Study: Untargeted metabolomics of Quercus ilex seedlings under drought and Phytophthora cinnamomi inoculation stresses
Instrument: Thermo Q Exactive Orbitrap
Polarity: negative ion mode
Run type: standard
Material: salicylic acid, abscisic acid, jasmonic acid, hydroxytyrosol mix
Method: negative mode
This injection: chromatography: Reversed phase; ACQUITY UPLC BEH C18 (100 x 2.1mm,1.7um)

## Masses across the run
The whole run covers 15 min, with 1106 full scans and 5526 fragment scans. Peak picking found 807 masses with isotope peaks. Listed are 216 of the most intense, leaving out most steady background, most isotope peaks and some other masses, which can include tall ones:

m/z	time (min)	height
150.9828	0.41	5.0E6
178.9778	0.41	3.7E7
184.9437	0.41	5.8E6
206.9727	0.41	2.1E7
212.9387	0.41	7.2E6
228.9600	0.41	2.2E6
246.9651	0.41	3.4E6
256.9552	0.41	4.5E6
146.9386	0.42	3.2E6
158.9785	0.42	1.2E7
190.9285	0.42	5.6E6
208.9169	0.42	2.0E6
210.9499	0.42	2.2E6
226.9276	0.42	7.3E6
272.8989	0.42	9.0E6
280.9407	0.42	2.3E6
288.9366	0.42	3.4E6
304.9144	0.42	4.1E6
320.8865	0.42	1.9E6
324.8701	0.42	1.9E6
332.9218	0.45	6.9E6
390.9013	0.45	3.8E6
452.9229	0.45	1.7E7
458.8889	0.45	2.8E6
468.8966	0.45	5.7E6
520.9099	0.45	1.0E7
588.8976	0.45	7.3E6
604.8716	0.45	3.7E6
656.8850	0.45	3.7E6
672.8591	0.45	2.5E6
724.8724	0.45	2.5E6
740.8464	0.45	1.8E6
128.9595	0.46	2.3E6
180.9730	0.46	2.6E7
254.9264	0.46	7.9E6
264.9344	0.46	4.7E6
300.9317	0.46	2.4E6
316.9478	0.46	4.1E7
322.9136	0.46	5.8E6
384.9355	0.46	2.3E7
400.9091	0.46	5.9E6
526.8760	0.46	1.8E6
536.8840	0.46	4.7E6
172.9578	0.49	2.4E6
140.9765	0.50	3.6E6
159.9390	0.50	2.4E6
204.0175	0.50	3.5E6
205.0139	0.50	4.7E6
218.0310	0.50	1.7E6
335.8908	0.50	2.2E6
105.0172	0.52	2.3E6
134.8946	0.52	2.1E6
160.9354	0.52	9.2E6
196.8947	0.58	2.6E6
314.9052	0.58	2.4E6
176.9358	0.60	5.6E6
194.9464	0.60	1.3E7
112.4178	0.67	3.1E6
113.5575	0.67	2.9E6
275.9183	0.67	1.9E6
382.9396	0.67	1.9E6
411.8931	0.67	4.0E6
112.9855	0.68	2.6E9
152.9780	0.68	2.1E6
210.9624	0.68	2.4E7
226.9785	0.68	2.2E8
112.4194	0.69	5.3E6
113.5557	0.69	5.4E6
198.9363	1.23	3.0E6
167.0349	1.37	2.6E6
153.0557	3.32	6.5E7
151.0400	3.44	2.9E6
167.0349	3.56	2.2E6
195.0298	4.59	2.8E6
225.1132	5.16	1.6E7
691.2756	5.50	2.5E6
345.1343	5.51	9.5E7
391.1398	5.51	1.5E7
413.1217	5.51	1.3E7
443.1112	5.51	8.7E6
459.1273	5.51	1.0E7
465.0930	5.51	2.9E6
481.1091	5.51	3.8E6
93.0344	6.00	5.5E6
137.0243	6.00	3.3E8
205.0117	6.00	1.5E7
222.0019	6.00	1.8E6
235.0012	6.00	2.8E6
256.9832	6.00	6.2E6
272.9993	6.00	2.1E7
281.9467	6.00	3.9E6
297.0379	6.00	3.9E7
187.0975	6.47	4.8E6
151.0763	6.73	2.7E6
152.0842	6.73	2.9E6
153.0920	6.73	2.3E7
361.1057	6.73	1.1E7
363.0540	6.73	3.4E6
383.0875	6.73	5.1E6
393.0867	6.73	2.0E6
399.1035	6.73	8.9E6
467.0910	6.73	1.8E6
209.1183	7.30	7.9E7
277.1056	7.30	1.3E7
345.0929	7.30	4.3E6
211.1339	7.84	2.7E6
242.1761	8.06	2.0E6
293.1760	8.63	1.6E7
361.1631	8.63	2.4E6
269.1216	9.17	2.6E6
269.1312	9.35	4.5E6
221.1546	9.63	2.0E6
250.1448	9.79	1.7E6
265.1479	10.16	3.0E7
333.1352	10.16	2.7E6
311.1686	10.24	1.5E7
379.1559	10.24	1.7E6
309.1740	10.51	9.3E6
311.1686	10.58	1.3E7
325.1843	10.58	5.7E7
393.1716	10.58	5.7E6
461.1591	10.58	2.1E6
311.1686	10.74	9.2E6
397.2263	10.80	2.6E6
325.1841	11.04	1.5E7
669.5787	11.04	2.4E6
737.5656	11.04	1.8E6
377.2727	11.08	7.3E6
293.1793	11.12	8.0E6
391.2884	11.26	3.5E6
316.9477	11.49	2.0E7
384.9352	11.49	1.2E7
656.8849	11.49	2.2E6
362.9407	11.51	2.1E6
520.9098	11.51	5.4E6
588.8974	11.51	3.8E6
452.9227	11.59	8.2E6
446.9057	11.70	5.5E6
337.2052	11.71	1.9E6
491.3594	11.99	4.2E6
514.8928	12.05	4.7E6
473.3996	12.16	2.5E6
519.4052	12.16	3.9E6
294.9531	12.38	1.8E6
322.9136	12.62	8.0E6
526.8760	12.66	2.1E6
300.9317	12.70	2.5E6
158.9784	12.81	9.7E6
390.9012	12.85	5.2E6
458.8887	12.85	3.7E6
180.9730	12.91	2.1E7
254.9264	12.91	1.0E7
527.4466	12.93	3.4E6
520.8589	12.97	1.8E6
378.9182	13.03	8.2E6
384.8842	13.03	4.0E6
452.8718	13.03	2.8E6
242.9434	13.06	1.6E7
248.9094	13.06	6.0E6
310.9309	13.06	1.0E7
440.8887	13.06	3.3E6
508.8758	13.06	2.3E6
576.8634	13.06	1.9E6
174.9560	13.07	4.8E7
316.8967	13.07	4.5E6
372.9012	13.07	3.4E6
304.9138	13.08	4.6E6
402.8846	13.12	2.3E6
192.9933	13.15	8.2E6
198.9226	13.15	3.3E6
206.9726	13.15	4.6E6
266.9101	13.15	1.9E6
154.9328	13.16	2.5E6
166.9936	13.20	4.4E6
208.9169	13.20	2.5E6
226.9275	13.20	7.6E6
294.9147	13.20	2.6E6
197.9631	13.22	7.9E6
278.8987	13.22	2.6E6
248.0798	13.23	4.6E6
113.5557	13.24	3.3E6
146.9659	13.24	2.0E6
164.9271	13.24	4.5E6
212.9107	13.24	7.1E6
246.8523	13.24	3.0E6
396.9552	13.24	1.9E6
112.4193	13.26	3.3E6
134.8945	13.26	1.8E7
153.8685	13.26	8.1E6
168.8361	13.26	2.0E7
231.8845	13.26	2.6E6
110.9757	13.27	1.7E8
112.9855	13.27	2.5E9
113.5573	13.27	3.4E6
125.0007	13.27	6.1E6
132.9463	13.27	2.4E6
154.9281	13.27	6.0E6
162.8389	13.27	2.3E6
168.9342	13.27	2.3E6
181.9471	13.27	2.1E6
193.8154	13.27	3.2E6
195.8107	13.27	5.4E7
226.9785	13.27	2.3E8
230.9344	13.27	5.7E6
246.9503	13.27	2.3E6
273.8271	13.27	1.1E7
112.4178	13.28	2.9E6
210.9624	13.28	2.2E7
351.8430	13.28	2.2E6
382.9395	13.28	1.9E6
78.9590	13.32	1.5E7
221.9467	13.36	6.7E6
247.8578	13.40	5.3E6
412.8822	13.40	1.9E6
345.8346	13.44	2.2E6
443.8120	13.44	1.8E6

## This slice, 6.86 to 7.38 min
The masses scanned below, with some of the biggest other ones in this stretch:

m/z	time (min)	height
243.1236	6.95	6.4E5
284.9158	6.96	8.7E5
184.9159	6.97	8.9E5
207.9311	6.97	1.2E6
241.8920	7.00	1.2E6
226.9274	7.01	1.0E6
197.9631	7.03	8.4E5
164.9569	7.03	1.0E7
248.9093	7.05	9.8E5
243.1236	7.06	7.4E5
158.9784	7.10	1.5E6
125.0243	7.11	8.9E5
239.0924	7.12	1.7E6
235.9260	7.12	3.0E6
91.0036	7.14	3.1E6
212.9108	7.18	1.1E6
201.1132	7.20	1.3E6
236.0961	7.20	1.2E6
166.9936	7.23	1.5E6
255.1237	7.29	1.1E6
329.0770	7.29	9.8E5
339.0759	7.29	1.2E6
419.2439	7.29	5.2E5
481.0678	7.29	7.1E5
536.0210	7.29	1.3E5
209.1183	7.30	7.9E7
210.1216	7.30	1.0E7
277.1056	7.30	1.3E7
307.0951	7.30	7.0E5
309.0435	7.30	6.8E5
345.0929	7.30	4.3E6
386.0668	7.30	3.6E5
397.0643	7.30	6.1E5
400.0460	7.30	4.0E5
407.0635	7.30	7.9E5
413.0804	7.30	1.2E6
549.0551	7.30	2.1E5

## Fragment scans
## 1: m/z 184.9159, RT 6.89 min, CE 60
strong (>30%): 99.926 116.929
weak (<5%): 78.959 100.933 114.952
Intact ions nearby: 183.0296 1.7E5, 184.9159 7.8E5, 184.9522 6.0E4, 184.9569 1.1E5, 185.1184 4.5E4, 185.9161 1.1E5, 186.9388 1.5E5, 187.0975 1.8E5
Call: Likely inorganic or metal-containing ion. Confidence 0.80.

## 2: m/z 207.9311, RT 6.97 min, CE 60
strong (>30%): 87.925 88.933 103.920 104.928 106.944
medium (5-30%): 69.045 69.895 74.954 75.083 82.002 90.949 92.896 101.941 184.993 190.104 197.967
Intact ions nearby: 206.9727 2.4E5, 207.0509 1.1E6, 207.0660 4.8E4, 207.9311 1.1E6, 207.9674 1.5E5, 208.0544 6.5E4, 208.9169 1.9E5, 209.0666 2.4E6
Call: Likely inorganic or metal-containing ion. Confidence 0.80.

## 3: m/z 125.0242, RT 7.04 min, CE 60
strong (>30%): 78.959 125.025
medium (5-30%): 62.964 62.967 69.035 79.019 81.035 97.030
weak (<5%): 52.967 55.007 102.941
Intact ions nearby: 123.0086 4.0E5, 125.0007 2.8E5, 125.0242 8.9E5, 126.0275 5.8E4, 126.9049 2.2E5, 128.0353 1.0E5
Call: The ion is C6H5O3-.

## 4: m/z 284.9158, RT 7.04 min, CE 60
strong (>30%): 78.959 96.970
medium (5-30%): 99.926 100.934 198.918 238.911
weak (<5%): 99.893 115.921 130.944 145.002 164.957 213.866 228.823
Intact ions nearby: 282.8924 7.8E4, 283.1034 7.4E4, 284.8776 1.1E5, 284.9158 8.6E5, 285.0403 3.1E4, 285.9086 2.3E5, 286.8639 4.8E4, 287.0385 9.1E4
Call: Likely inorganic or metal-containing ion. Confidence 0.80.

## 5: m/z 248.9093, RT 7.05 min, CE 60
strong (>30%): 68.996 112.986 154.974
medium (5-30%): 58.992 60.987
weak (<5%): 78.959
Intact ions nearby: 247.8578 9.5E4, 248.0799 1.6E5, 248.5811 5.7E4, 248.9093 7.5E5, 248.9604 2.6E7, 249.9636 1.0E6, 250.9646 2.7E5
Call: Likely inorganic or metal-containing ion. Confidence 0.80. The spectrum may be mixed.

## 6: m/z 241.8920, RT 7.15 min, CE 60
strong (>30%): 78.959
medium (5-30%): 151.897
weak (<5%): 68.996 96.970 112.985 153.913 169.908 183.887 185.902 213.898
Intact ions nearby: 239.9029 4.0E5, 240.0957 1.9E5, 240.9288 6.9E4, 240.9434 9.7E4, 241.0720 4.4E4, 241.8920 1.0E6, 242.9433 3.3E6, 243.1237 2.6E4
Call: Likely inorganic or metal-containing ion. Confidence 0.80.

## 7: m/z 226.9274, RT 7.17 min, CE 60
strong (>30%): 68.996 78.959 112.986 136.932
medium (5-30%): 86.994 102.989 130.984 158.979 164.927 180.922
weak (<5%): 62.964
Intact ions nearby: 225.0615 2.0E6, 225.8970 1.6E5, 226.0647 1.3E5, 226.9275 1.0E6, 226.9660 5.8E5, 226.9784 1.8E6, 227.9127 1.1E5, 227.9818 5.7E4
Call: Likely inorganic or metal-containing ion. Confidence 0.80. The spectrum may be mixed.

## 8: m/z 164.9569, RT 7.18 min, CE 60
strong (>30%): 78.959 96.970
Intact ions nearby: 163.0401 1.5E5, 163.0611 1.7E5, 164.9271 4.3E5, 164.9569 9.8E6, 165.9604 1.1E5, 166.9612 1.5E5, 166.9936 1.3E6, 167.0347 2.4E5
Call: [M+Na-2H]- of CH5O6P; best candidate, uncertain: dihydroxymethyl dihydrogen phosphate, O=P(O)(O)OC(O)O. Another ion of the same compound would help confirm this. Confidence 0.61.
Fragment ions:
- 78.959: O3P- (loss of CH3NaO3)
- 96.970: H2O4P- (loss of CHNaO2)

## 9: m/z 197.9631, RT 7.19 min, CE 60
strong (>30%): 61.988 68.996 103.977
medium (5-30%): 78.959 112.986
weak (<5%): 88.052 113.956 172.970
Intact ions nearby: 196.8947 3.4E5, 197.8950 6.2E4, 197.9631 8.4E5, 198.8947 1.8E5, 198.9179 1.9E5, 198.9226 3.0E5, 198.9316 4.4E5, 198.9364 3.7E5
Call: Probably not a sample metabolite as such: salt cluster ion, C2NO5F3Na-. Confidence 0.97.

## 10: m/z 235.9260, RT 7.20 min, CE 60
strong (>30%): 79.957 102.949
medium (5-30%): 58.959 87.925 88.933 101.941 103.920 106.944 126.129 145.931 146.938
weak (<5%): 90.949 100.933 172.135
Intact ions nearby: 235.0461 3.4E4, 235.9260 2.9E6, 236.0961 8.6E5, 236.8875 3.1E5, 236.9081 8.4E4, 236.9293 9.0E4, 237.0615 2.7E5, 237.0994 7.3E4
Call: Likely inorganic or metal-containing ion. This scan alone may not settle the call. Confidence 0.78.

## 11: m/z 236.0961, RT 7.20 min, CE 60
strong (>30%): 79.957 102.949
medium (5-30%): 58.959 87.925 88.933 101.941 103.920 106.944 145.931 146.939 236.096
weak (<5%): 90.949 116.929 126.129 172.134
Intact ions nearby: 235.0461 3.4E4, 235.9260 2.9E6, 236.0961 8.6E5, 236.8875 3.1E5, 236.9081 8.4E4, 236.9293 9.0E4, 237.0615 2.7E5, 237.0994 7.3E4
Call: Ion formula probably C9H18NO4S-. Confidence 0.66. The spectrum may be mixed.
Fragment ions:
- 126.129: C8H16N-
- 236.096: C9H18NO4S- precursor
Chance of each structure for C9H19NO4S [M-H]-:
- (dibutylamino)-oxomethanesulfonic acid, CCCCN(CCCC)C(=O)S(=O)(=O)O, p=13%
- something else, p=87%

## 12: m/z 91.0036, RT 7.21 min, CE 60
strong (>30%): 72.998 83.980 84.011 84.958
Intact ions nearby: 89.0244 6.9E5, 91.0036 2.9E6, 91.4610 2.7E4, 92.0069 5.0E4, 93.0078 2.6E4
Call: Ion formula probably C2H3O4-. Some main peaks are unassigned, so the spectrum may be mixed.

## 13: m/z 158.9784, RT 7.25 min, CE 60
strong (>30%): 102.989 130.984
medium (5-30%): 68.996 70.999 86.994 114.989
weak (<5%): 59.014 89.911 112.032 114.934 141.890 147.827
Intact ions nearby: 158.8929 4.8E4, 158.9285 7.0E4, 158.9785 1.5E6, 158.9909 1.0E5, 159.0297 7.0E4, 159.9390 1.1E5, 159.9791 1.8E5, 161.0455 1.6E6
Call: Probably not a sample metabolite as such: magnesium adduct ion, MgC3H3O6-. This scan alone may not settle the call. Confidence 0.84.

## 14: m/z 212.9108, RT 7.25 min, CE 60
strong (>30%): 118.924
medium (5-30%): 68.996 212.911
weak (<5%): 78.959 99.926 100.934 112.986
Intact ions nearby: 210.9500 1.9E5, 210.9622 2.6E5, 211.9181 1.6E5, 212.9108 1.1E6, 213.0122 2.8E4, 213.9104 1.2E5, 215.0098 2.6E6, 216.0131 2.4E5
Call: Likely inorganic or metal-containing ion. Confidence 0.80.

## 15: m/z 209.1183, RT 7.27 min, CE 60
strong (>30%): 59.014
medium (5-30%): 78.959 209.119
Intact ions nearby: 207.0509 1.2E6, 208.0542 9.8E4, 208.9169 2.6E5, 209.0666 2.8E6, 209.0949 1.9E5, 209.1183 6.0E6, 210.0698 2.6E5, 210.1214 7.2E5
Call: Tentatively Jasmonic acid, CCC=CCC1C(=O)CCC1CC(=O)O or a related isomer (C12H18O3, [M-H]-). Confidence 0.52.
Fragment ions:
- 59.014: C2H3O2-
- 209.119: C12H17O3- precursor
Chance of each structure for C12H18O3 [M-H]-:
- Jasmonic acid, CCC=CCC1C(=O)CCC1CC(=O)O, p=48%
- Botryosphaerinone, CCC=CCC1CC(=O)CC1CC(=O)O, p=4%
- something else, p=48%

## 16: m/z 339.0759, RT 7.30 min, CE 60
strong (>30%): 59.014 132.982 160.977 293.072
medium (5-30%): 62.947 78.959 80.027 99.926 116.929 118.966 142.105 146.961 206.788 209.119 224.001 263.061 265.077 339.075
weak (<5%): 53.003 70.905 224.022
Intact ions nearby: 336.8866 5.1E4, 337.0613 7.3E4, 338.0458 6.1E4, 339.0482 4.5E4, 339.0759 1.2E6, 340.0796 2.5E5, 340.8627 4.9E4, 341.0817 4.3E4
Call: Losses from the precursor: CH2O2 to 293.072. Formula: undetermined. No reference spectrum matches.

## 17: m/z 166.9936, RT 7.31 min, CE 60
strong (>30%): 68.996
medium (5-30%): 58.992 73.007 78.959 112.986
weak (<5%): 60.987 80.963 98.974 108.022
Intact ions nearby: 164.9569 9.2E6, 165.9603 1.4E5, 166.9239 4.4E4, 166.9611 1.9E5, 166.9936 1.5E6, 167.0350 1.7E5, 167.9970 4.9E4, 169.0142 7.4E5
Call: Likely Hexafluoro-2-propanol, OC(C(F)(F)F)C(F)(F)F (C3H2F6O, [M-H]-). Confidence 0.72.
Fragment ions:
- 68.996: CF3- (loss of C2HF3O)
Chance of each structure for C3H2F6O [M-H]-:
- Hexafluoro-2-propanol, OC(C(F)(F)F)C(F)(F)F, p=72%
- something else, p=28%

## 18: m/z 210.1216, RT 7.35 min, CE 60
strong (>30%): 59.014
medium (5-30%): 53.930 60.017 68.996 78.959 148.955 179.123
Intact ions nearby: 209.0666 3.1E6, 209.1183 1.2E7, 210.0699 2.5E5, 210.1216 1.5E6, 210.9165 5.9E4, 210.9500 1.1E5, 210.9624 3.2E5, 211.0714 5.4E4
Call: C12H17O3-; most likely C12H18O3 as [M-H]-. No structure assigned. The selected precursor is its M+1 isotope peak. Confidence 0.91.

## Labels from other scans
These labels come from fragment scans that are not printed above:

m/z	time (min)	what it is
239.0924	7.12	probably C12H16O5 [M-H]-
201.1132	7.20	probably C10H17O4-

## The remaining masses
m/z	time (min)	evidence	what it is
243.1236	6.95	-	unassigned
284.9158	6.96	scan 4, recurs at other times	probably an inorganic or metal-containing ion (perhaps background, or a peak's tail)
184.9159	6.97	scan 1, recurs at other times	probably an inorganic or metal-containing ion (perhaps background, or a peak's tail)
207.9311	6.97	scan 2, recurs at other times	probably an inorganic or metal-containing ion (perhaps background, or a peak's tail)
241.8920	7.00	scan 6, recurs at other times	probably an inorganic or metal-containing ion (perhaps background, or a peak's tail)
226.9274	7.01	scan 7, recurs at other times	probably an inorganic or metal-containing ion (perhaps background, or a peak's tail)
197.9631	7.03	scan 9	probably a salt cluster ion
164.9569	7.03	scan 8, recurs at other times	tentatively dihydroxymethyl dihydrogen phosphate, CH5O6P [M+Na-2H]- (perhaps background, or a peak's tail)
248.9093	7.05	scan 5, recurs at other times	probably an inorganic or metal-containing ion (perhaps background, or a peak's tail)
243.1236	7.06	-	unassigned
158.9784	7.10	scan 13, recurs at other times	probably a magnesium adduct ion (perhaps background, or a peak's tail)
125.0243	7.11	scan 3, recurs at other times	probably C6H5O3- (perhaps background, or a peak's tail)
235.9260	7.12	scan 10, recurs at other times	probably an inorganic or metal-containing ion (perhaps background, or a peak's tail)
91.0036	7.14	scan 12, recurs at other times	tentatively C2H3O4- (the spectrum may be mixed) (perhaps background, or a peak's tail)
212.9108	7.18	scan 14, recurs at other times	probably an inorganic or metal-containing ion (perhaps background, or a peak's tail)
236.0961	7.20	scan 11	tentatively C9H18NO4S- (the spectrum may be mixed)
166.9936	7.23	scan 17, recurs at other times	likely Hexafluoro-2-propanol, C3H2F6O [M-H]- (perhaps background, or a peak's tail)
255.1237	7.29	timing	probably [M+HCOO]- of the molecule that gives 209.1183 (tentatively Jasmonic acid or an isomer)
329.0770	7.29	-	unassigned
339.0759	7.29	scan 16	unassigned
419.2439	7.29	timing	probably [2M-H]- of the molecule that gives 209.1183 (tentatively Jasmonic acid or an isomer)
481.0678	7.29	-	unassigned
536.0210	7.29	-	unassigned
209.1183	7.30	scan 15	tentatively Jasmonic acid or an isomer, C12H18O3 [M-H]-
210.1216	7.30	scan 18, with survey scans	probably an isotope peak of 209.1183
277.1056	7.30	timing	probably [M-H+HCOONa]- of the molecule that gives 209.1183 (tentatively Jasmonic acid or an isomer)
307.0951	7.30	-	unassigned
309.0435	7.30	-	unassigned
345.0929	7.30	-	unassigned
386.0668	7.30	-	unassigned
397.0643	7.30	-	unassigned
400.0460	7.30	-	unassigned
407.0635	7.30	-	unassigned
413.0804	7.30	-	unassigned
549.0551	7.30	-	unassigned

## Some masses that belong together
- At 7.30 min, 4 masses probably come from one molecule, tentatively Jasmonic acid or an isomer (C12H18O3): 209.1183 [M-H]-, 255.1237 [M+HCOO]-, 277.1056 [M-H+HCOONa]- and 419.2439 [2M-H]-.